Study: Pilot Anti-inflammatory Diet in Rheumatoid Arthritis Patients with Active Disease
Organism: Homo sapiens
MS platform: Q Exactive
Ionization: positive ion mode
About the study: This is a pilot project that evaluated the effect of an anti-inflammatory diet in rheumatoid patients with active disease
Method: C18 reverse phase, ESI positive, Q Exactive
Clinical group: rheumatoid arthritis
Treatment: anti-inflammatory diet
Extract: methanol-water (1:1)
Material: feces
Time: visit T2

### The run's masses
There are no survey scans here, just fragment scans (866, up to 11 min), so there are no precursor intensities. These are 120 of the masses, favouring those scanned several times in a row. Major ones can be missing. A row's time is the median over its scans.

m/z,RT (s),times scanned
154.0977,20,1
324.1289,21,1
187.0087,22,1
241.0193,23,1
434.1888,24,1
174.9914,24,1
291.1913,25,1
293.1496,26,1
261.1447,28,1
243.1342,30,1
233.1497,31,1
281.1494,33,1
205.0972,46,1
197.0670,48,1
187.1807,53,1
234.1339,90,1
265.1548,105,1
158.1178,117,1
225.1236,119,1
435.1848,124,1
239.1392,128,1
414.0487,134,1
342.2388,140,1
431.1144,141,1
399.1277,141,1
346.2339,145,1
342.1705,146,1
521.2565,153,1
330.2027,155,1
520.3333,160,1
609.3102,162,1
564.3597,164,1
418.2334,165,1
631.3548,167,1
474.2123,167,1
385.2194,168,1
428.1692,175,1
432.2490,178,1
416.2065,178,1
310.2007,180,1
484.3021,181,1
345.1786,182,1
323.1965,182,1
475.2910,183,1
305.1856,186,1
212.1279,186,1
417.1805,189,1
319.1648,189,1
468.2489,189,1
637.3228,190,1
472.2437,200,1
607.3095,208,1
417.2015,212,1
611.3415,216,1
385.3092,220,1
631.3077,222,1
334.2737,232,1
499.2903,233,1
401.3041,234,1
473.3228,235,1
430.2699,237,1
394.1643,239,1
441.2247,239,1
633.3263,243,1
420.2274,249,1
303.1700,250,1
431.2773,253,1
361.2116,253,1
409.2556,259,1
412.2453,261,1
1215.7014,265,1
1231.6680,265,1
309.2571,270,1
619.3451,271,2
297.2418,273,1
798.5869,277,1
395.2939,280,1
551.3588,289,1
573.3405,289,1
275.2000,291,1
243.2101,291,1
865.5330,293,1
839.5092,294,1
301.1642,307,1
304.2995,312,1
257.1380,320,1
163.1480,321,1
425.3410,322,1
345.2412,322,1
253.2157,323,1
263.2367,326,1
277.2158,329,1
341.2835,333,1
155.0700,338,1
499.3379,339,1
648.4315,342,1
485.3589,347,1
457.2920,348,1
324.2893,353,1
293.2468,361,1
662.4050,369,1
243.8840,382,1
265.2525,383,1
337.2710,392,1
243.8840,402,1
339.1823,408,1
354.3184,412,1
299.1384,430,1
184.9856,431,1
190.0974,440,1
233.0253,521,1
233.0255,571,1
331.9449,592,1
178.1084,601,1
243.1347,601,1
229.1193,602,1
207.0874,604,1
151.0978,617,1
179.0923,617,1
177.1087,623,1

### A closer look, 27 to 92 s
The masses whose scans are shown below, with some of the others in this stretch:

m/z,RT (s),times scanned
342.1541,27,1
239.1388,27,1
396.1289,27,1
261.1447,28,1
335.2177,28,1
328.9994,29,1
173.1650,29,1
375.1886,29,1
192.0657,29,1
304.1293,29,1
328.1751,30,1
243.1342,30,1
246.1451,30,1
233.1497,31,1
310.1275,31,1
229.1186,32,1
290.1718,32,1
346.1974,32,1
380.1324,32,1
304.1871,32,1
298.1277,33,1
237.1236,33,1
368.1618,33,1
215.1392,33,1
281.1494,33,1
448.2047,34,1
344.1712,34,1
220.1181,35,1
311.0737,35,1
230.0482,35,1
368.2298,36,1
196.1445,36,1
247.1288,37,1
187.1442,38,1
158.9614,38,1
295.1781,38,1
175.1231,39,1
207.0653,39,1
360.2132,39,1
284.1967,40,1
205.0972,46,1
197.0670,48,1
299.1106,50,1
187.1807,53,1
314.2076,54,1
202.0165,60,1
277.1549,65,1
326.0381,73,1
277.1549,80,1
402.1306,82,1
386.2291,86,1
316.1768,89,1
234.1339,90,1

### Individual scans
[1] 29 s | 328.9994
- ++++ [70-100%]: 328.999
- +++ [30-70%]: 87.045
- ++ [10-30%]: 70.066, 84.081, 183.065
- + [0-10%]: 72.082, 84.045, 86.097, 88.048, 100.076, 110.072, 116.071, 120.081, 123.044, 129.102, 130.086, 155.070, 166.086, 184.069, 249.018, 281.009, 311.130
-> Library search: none. No formula scored well. Small ions: 123.044 C7H7O2+, 120.081 C8H10N+, 116.071 C5H10NO2+, 110.072 C5H8N3+, 100.076 C5H10NO+, 87.045 C4H7O2+, 86.097 C5H12N+, 84.081 C5H10N+, 84.045 C4H6NO+, 72.082 C4H10N+, 70.066 C4H8N+. Commonly read as 84.081 (lysine or pipecolate immonium), 70.066 (proline immonium), though other structures fit.

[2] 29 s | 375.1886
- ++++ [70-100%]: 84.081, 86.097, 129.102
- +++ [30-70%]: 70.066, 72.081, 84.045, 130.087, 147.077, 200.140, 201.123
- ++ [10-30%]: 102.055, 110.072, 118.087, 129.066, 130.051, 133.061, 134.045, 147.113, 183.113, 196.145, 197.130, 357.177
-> Tentatively Asp-Leu-Gln, CC(C)CC(NC(=O)C(N)CC(=O)O)C(=O)NC(CCC(N)=O)C(=O)O or a related isomer (C15H26N4O7, [M+H]+). Confidence 0.51.
Peak assignments: 357.177 C15H25N4O6+ (H2O lost); 201.123 C9H17N2O3+; 200.140 C9H18N3O2+; 197.130 C10H17N2O2+; 196.145 C10H18N3O+; 183.113 C9H15N2O2+; 147.113 C6H15N2O2+; 147.077 C5H11N2O3+; 134.045 C4H8NO4+; 133.061 C4H9N2O3+; 130.087 C6H12NO2+; 130.051 C5H8NO3+; 129.102 C6H13N2O+; 129.066 C5H9N2O2+; 118.087 C5H12NO2+; 110.072 C5H8N3+; 102.055 C4H8NO2+; 86.097 C5H12N+; 84.081 C5H10N+; 84.045 C4H6NO+; 72.081 C4H10N+; 70.066 C4H8N+

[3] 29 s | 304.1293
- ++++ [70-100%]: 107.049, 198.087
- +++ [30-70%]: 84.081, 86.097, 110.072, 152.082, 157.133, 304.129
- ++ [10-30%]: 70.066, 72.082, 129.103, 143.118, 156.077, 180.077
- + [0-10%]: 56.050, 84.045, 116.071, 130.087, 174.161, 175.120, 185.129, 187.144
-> Ion C15H18N3O4+, likely [M+H]+ of C15H17N3O4; structure open. A better scan would help confirm this. Confidence 0.77.
Peak assignments: 304.129 C15H18N3O4+ (precursor); 198.087 C8H12N3O3+; 180.077 C8H10N3O2+; 156.077 C6H10N3O2+; 152.082 C7H10N3O+; 130.087 C6H12NO2+; 129.103 C6H13N2O+; 116.071 C5H10NO2+; 110.072 C5H8N3+; 107.049 C7H7O+; 86.097 C5H12N+; 84.081 C5H10N+; 84.045 C4H6NO+; 72.082 C4H10N+; 70.066 C4H8N+; 56.050 C3H6N+

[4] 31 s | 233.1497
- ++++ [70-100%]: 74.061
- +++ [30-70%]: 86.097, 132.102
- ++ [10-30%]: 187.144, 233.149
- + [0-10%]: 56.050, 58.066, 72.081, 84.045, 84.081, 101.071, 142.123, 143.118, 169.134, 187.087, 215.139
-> Ion C10H21N2O4+, likely [M+H]+ of C10H20N2O4; structure open. Confidence 0.99. Class: Carboxylic acids and derivatives.
Peak assignments: 233.149 C10H21N2O4+ (precursor); 215.139 C10H19N2O3+ (H2O lost); 187.144 C9H19N2O2+ (CH2O2 lost); 132.102 C6H14NO2+; 101.071 C4H9N2O+; 86.097 C5H12N+; 74.061 C3H8NO+; 56.050 C3H6N+

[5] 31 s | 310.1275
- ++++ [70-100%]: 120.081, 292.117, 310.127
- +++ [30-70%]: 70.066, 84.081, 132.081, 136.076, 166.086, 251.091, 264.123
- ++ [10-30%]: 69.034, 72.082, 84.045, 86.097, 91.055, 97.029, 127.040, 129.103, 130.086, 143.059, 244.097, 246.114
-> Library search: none. No formula scored well. Mass differences fit H2O to 292.117, CH2O2 to 264.123. Small ions: 136.076 C8H10NO+, 132.081 C9H10N+, 129.103 C6H13N2O+, 127.040 C6H7O3+, 120.081 C8H10N+, 97.029 C5H5O2+, 91.055 C7H7+, 86.097 C5H12N+, 84.081 C5H10N+, 84.045 C4H6NO+, 70.066 C4H8N+. Commonly read as 136.076 (tyrosine immonium), 120.081 (phenylalanine immonium), 91.055 (benzyl or tropylium), though other structures fit.

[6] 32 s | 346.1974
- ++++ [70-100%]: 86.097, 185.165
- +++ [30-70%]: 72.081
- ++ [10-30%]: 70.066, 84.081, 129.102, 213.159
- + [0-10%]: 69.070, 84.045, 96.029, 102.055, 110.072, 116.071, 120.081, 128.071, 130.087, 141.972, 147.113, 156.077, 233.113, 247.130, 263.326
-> Tentatively Leu-Val-Asp, CC(C)CC(N)C(=O)NC(C(=O)NC(CC(=O)O)C(=O)O)C(C)C or a related isomer (C15H27N3O6, [M+H]+). Confidence 0.51. Class: Polypeptides.
Peak assignments: 247.130 C10H19N2O5+ (C5H9NO lost); 233.113 C9H17N2O5+; 213.159 C11H21N2O2+; 185.165 C10H21N2O+; 156.077 C6H10N3O2+; 130.087 C6H12NO2+; 129.102 C6H13N2O+; 120.081 C8H10N+; 116.071 C5H10NO2+; 110.072 C5H8N3+; 102.055 C4H8NO2+; 86.097 C5H12N+; 84.081 C5H10N+; 84.045 C4H6NO+; 72.081 C4H10N+; 70.066 C4H8N+

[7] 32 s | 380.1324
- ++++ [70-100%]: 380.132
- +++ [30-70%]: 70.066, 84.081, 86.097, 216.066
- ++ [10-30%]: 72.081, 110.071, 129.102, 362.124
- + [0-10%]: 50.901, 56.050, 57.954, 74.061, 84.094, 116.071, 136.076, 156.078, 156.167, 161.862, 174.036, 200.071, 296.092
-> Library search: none. Candidate ion formulas, none certain: C12H23N5O7P+ 0.14. Mass differences fit H2O to 362.124. Small ions: 136.076 C8H10NO+, 129.102 C6H13N2O+, 116.071 C5H10NO2+, 110.071 C5H8N3+, 86.097 C5H12N+, 84.081 C5H10N+, 74.061 C3H8NO+, 72.081 C4H10N+, 70.066 C4H8N+. Commonly read as 136.076 (tyrosine immonium), 110.071 (histidine immonium), 86.097 (leucine or isoleucine immonium), though other structures fit.

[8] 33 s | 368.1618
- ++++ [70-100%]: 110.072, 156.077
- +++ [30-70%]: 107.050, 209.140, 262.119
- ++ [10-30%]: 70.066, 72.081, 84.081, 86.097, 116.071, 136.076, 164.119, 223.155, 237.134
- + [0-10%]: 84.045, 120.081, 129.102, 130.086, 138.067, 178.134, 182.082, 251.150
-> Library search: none. No formula scored well. Small ions: 156.077 C6H10N3O2+, 138.067 C6H8N3O+, 136.076 C8H10NO+, 120.081 C8H10N+, 116.071 C5H10NO2+, 110.072 C5H8N3+, 107.050 C7H7O+, 86.097 C5H12N+, 84.081 C5H10N+, 84.045 C4H6NO+, 72.081 C4H10N+, 70.066 C4H8N+. Commonly read as 110.072 (histidine immonium), 86.097 (leucine or isoleucine immonium), 84.081 (lysine or pipecolate immonium), though other structures fit.

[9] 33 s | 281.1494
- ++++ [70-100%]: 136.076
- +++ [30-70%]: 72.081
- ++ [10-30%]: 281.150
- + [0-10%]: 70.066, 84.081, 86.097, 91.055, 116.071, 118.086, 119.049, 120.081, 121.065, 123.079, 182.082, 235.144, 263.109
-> Tentatively Val-Tyr, CC(C)C(N)C(=O)NC(Cc1ccc(O)cc1)C(=O)O or a related isomer (C14H20N2O4, [M+H]+). Confidence 0.68. Class: Carboxylic acids and derivatives.
Peak assignments: 281.150 C14H21N2O4+ (precursor); 182.082 C9H12NO3+ (C5H9NO lost); 136.076 C8H10NO+; 120.081 C8H10N+; 119.049 C8H7O+; 84.081 C5H10N+; 72.081 C4H10N+
Chance of each structure for C14H20N2O4 [M+H]+: 22% Val-Tyr, CC(C)C(N)C(=O)NC(Cc1ccc(O)cc1)C(=O)O; 5% Tyrosyl-Valine, CC(C)C(NC(=O)C(N)Cc1ccc(O)cc1)C(=O)O; 73% not listed

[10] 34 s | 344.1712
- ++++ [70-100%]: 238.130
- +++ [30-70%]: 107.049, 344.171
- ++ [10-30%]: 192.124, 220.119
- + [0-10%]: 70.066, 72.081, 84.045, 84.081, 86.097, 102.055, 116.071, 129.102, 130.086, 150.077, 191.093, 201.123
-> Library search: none. Candidate ion formulas, none certain: C16H26NO7+ 0.10. Small ions: 116.071 C5H10NO2+, 107.049 C7H7O+, 86.097 C5H12N+, 84.081 C5H10N+, 70.066 C4H8N+.

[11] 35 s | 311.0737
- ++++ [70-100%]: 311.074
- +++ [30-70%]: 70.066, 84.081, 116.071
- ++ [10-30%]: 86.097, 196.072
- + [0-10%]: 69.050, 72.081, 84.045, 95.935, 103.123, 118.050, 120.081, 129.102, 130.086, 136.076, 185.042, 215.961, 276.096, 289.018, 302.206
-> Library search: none. No formula scored well. Small ions: 129.102 C6H13N2O+, 120.081 C8H10N+, 118.050 C4H8NO3+, 116.071 C5H10NO2+, 103.123 C5H15N2+, 86.097 C5H12N+, 84.081 C5H10N+, 84.045 C4H6NO+, 72.081 C4H10N+, 70.066 C4H8N+. Commonly read as 86.097 (leucine or isoleucine immonium), 84.081 (lysine or pipecolate immonium), 70.066 (proline immonium), though other structures fit.

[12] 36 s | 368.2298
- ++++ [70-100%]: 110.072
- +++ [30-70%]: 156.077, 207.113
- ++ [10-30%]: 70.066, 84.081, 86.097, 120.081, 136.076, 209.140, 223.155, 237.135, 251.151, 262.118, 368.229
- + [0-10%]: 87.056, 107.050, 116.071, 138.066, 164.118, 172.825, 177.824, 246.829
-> Ion C17H30N5O4+, likely [M+H]+ of C17H29N5O4; structure open. Confidence 0.91.
Peak assignments: 368.229 C17H30N5O4+ (precursor); 251.151 C12H19N4O2+; 237.135 C11H17N4O2+; 223.155 C11H19N4O+; 209.140 C10H17N4O+; 207.113 C11H15N2O2+; 164.118 C9H14N3+; 156.077 C6H10N3O2+; 138.066 C6H8N3O+; 136.076 C8H10NO+; 120.081 C8H10N+; 116.071 C5H10NO2+; 110.072 C5H8N3+; 107.050 C7H7O+; 87.056 C3H7N2O+; 86.097 C5H12N+; 84.081 C5H10N+; 70.066 C4H8N+
Chance of each structure for C17H29N5O4 [M+H]+: 17% CCC(C)C(NC(=O)C(NC(=O)C(N)Cc1cnc[nH]1)C(C)C)C(=O)O; 6% CC(C)CC(NC(=O)C(NC(=O)C(N)Cc1cnc[nH]1)C(C)C)C(=O)O; 77% not listed

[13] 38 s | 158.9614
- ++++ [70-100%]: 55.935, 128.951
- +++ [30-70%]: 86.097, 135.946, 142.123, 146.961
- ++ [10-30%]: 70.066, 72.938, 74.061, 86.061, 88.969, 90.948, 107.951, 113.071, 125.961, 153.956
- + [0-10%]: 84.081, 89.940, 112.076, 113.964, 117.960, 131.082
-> Likely salt cluster ion. Confidence 0.80.

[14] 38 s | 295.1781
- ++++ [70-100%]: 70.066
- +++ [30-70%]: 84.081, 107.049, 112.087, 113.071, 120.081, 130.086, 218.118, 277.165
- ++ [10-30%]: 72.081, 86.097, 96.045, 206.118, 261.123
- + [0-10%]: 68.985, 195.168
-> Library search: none. No formula scored well. Small ions: 130.086 C6H12NO2+, 120.081 C8H10N+, 113.071 C5H9N2O+, 112.087 C5H10N3+, 107.049 C7H7O+, 96.045 C5H6NO+, 86.097 C5H12N+, 84.081 C5H10N+, 72.081 C4H10N+, 70.066 C4H8N+. Commonly read as 120.081 (phenylalanine immonium), 86.097 (leucine or isoleucine immonium), 84.081 (lysine or pipecolate immonium), though other structures fit.

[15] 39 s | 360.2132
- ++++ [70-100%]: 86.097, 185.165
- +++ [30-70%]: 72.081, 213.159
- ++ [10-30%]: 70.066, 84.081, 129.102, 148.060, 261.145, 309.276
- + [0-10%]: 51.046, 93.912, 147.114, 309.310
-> Ion C16H30N3O6+, likely [M+H]+ of C16H29N3O6; structure open. Confidence 0.97. Class: Polypeptides.
Peak assignments: 261.145 C11H21N2O5+ (C5H9NO lost); 213.159 C11H21N2O2+; 185.165 C10H21N2O+; 148.060 C5H10NO4+; 129.102 C6H13N2O+; 86.097 C5H12N+; 84.081 C5H10N+; 72.081 C4H10N+; 70.066 C4H8N+
Chance of each structure for C16H29N3O6 [M+H]+: 6% Val-Ile-Glu, CCC(C)C(NC(=O)C(N)C(C)C)C(=O)NC(CCC(=O)O)C(=O)O; 4% Leu-Val-Glu, CC(C)CC(N)C(=O)NC(C(=O)NC(CCC(=O)O)C(=O)O)C(C)C; 4% Ile-Val-Glu, CCC(C)C(N)C(=O)NC(C(=O)NC(CCC(=O)O)C(=O)O)C(C)C; 86% not listed

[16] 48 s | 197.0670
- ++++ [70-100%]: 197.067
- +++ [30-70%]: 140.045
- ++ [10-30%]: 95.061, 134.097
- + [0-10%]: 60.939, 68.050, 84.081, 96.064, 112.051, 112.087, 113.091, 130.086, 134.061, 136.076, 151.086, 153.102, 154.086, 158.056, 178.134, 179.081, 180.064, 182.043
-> Tentatively 1,7-dimethyluric acid, Cn1c(=O)[nH]c2[nH]c(=O)n(C)c2c1=O (C7H8N4O3, [M+H]+). Confidence 0.56.
Peak assignments: 197.067 C7H9N4O3+ (precursor); 158.056 C5H8N3O3+ (C2HN lost); 140.045 C5H6N3O2+ (C2H3NO lost); 95.061 C5H7N2+
Chance of each structure for C7H8N4O3 [M+H]+: 56% 1,7-dimethyluric acid, Cn1c(=O)[nH]c2[nH]c(=O)n(C)c2c1=O; 4% 1,9-dimethyluric acid, Cn1c(=O)[nH]c2c([nH]c(=O)n2C)c1=O; 3% 1,3-dimethyluric acid, Cn1c(=O)c2[nH]c(=O)[nH]c2n(C)c1=O; 37% not listed

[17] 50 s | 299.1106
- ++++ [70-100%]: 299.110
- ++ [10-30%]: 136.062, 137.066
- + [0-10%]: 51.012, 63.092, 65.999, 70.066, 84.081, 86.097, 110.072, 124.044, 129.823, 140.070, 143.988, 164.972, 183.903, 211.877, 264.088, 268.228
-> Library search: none. No formula scored well. Small ions: 136.062 C5H6N5+, 86.097 C5H12N+, 84.081 C5H10N+, 70.066 C4H8N+. Commonly read as 136.062 (protonated adenine), 86.097 (leucine or isoleucine immonium), 84.081 (lysine or pipecolate immonium), though other structures fit.

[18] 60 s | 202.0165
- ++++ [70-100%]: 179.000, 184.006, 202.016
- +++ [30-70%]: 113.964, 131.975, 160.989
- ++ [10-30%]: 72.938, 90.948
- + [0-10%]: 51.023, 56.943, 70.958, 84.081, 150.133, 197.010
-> Probably not a sample metabolite as such: iron adduct ion, FeC6H12NO3+. Confidence 0.88.

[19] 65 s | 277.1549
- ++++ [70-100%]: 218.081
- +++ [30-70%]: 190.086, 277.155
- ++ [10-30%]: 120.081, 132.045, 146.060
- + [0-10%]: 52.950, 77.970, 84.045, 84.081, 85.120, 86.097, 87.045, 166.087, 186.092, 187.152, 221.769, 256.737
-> Best ion formula, uncertain: C15H21N2O3+. A better scan would help confirm this. Confidence 0.64.
Peak assignments: 277.155 C15H21N2O3+ (precursor); 218.081 C12H12NO3+ (C3H9N lost); 190.086 C11H12NO2+ (C4H9NO lost); 186.092 C12H12NO+ (C3H9NO2 lost); 166.087 C9H12NO2+; 146.060 C9H8NO+; 132.045 C8H6NO+; 120.081 C8H10N+; 84.045 C4H6NO+

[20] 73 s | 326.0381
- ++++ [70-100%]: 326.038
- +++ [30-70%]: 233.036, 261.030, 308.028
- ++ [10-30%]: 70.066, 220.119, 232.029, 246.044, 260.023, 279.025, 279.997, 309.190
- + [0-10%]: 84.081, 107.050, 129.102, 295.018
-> [M+H]+ of C11H11N5O3S2, probably Urothion, CSc1c(C(O)CO)sc2nc3nc(N)[nH]c(=O)c3nc12. Confidence 0.74. Class: Pteridines and derivatives.
Peak assignments: 326.038 C11H12N5O3S2+ (precursor); 308.028 C11H10N5O2S2+ (H2O lost); 295.018 C10H9N5O2S2+•; 279.997 C9H6N5O2S2+ (C2H6O lost); 279.025 C10H9N5OS2+•; 260.023 C10H6N5O2S+; 246.044 C10H8N5OS+ (CH4O2S lost); 233.036 C9H7N5OS+•; 232.029 C9H6N5OS+ (C2H6O2S lost); 107.050 C7H7O+; 70.066 C4H8N+
Chance of each structure for C11H11N5O3S2 [M+H]+: 74% Urothion, CSc1c(C(O)CO)sc2nc3nc(N)[nH]c(=O)c3nc12; 26% not listed

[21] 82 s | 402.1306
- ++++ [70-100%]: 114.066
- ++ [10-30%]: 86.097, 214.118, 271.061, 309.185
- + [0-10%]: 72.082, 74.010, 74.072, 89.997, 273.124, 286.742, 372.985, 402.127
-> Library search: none. No formula scored well. Small ions: 114.066 C4H8N3O+, 86.097 C5H12N+, 72.082 C4H10N+.

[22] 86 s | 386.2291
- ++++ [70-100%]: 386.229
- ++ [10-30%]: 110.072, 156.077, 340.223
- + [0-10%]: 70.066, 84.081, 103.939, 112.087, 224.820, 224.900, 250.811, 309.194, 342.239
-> Best ion formula, uncertain: C18H32N3O6+. Confidence 0.62. Class: Carboxylic acids and derivatives.
Peak assignments: 386.229 C18H32N3O6+ (precursor); 342.239 C17H32N3O4+ (CO2 lost); 340.223 C17H30N3O4+ (CH2O2 lost); 309.194 C17H27NO4+•; 156.077 C6H10N3O2+; 112.087 C5H10N3+; 110.072 C5H8N3+; 84.081 C5H10N+; 70.066 C4H8N+

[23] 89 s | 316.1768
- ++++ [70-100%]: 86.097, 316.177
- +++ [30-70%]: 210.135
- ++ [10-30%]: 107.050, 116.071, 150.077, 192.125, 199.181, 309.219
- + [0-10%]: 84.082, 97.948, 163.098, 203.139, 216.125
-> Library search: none. No formula scored well. Small ions: 116.071 C5H10NO2+, 107.050 C7H7O+, 86.097 C5H12N+, 84.082 C5H10N+. Commonly read as 86.097 (leucine or isoleucine immonium), though other structures fit.

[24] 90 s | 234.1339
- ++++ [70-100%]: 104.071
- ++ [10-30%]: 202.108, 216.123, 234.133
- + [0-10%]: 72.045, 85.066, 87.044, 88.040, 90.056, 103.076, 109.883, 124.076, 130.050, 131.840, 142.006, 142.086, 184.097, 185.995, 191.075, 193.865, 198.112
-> Tentatively Methyl pantothenate, COC(=O)CCNC(=O)C(O)C(C)(C)CO (C10H19NO5, [M+H]+). Confidence 0.63. Class: Carboxylic acids and derivatives.
Peak assignments: 234.133 C10H20NO5+ (precursor); 216.123 C10H18NO4+ (H2O lost); 202.108 C9H16NO4+ (CH4O lost); 184.097 C9H14NO3+; 130.050 C5H8NO3+; 104.071 C4H10NO2+; 103.076 C5H11O2+; 88.040 C3H6NO2+; 72.045 C3H6NO+
Chance of each structure for C10H19NO5 [M+H]+: 63% Methyl pantothenate, COC(=O)CCNC(=O)C(O)C(C)(C)CO; 37% not listed

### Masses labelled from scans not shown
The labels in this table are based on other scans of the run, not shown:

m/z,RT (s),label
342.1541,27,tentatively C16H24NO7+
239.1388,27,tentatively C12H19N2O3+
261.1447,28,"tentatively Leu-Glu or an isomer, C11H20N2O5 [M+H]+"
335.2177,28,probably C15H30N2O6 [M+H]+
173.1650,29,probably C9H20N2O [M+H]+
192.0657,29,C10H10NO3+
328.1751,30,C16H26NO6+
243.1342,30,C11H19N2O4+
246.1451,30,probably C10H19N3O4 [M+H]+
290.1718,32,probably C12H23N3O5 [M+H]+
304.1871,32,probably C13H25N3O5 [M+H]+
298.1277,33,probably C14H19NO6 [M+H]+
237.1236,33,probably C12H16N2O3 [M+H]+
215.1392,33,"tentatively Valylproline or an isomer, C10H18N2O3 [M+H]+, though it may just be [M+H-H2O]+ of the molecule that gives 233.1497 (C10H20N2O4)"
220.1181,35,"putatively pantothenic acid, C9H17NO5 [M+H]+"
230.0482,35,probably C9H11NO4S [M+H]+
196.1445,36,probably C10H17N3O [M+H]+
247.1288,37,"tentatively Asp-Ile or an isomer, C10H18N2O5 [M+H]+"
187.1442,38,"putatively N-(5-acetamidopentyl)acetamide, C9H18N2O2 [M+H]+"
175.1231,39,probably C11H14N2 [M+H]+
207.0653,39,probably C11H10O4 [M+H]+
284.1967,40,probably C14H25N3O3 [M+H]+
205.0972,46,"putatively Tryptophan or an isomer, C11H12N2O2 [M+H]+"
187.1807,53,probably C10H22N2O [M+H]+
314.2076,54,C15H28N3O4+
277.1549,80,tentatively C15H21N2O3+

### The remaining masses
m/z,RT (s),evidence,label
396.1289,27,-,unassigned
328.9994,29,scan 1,unassigned
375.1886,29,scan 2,"tentatively Asp-Leu-Gln or an isomer, C15H26N4O7 [M+H]+"
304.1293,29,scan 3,probably C15H17N3O4 [M+H]+
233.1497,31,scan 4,probably C10H20N2O4 [M+H]+
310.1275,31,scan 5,unassigned
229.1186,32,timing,probably [M+H-NH3]+ of the molecule that gives 246.1451 (C10H19N3O4)
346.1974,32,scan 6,"tentatively Leu-Val-Asp or an isomer, C15H27N3O6 [M+H]+"
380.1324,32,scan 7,unassigned
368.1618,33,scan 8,unassigned
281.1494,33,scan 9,"tentatively Val-Tyr or an isomer, C14H20N2O4 [M+H]+"
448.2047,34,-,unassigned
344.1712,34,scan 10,unassigned
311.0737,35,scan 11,unassigned
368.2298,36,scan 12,probably C17H29N5O4 [M+H]+
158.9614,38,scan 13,probably a salt cluster ion
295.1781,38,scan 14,unassigned
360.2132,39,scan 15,probably C16H29N3O6 [M+H]+
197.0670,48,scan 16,"tentatively 1,7-dimethyluric acid, C7H8N4O3 [M+H]+"
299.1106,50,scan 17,unassigned
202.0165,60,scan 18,probably an iron adduct ion
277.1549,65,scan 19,tentatively C15H21N2O3+
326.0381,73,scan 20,"likely Urothion, C11H11N5O3S2 [M+H]+"
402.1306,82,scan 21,unassigned
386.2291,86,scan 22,tentatively C18H32N3O6+
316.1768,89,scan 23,unassigned
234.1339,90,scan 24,"tentatively Methyl pantothenate, C10H19NO5 [M+H]+"

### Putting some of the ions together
- At 30 s, 2 masses probably come from one molecule, C10H19N3O4: 246.1451 [M+H]+ and 229.1186 [M+H-NH3]+.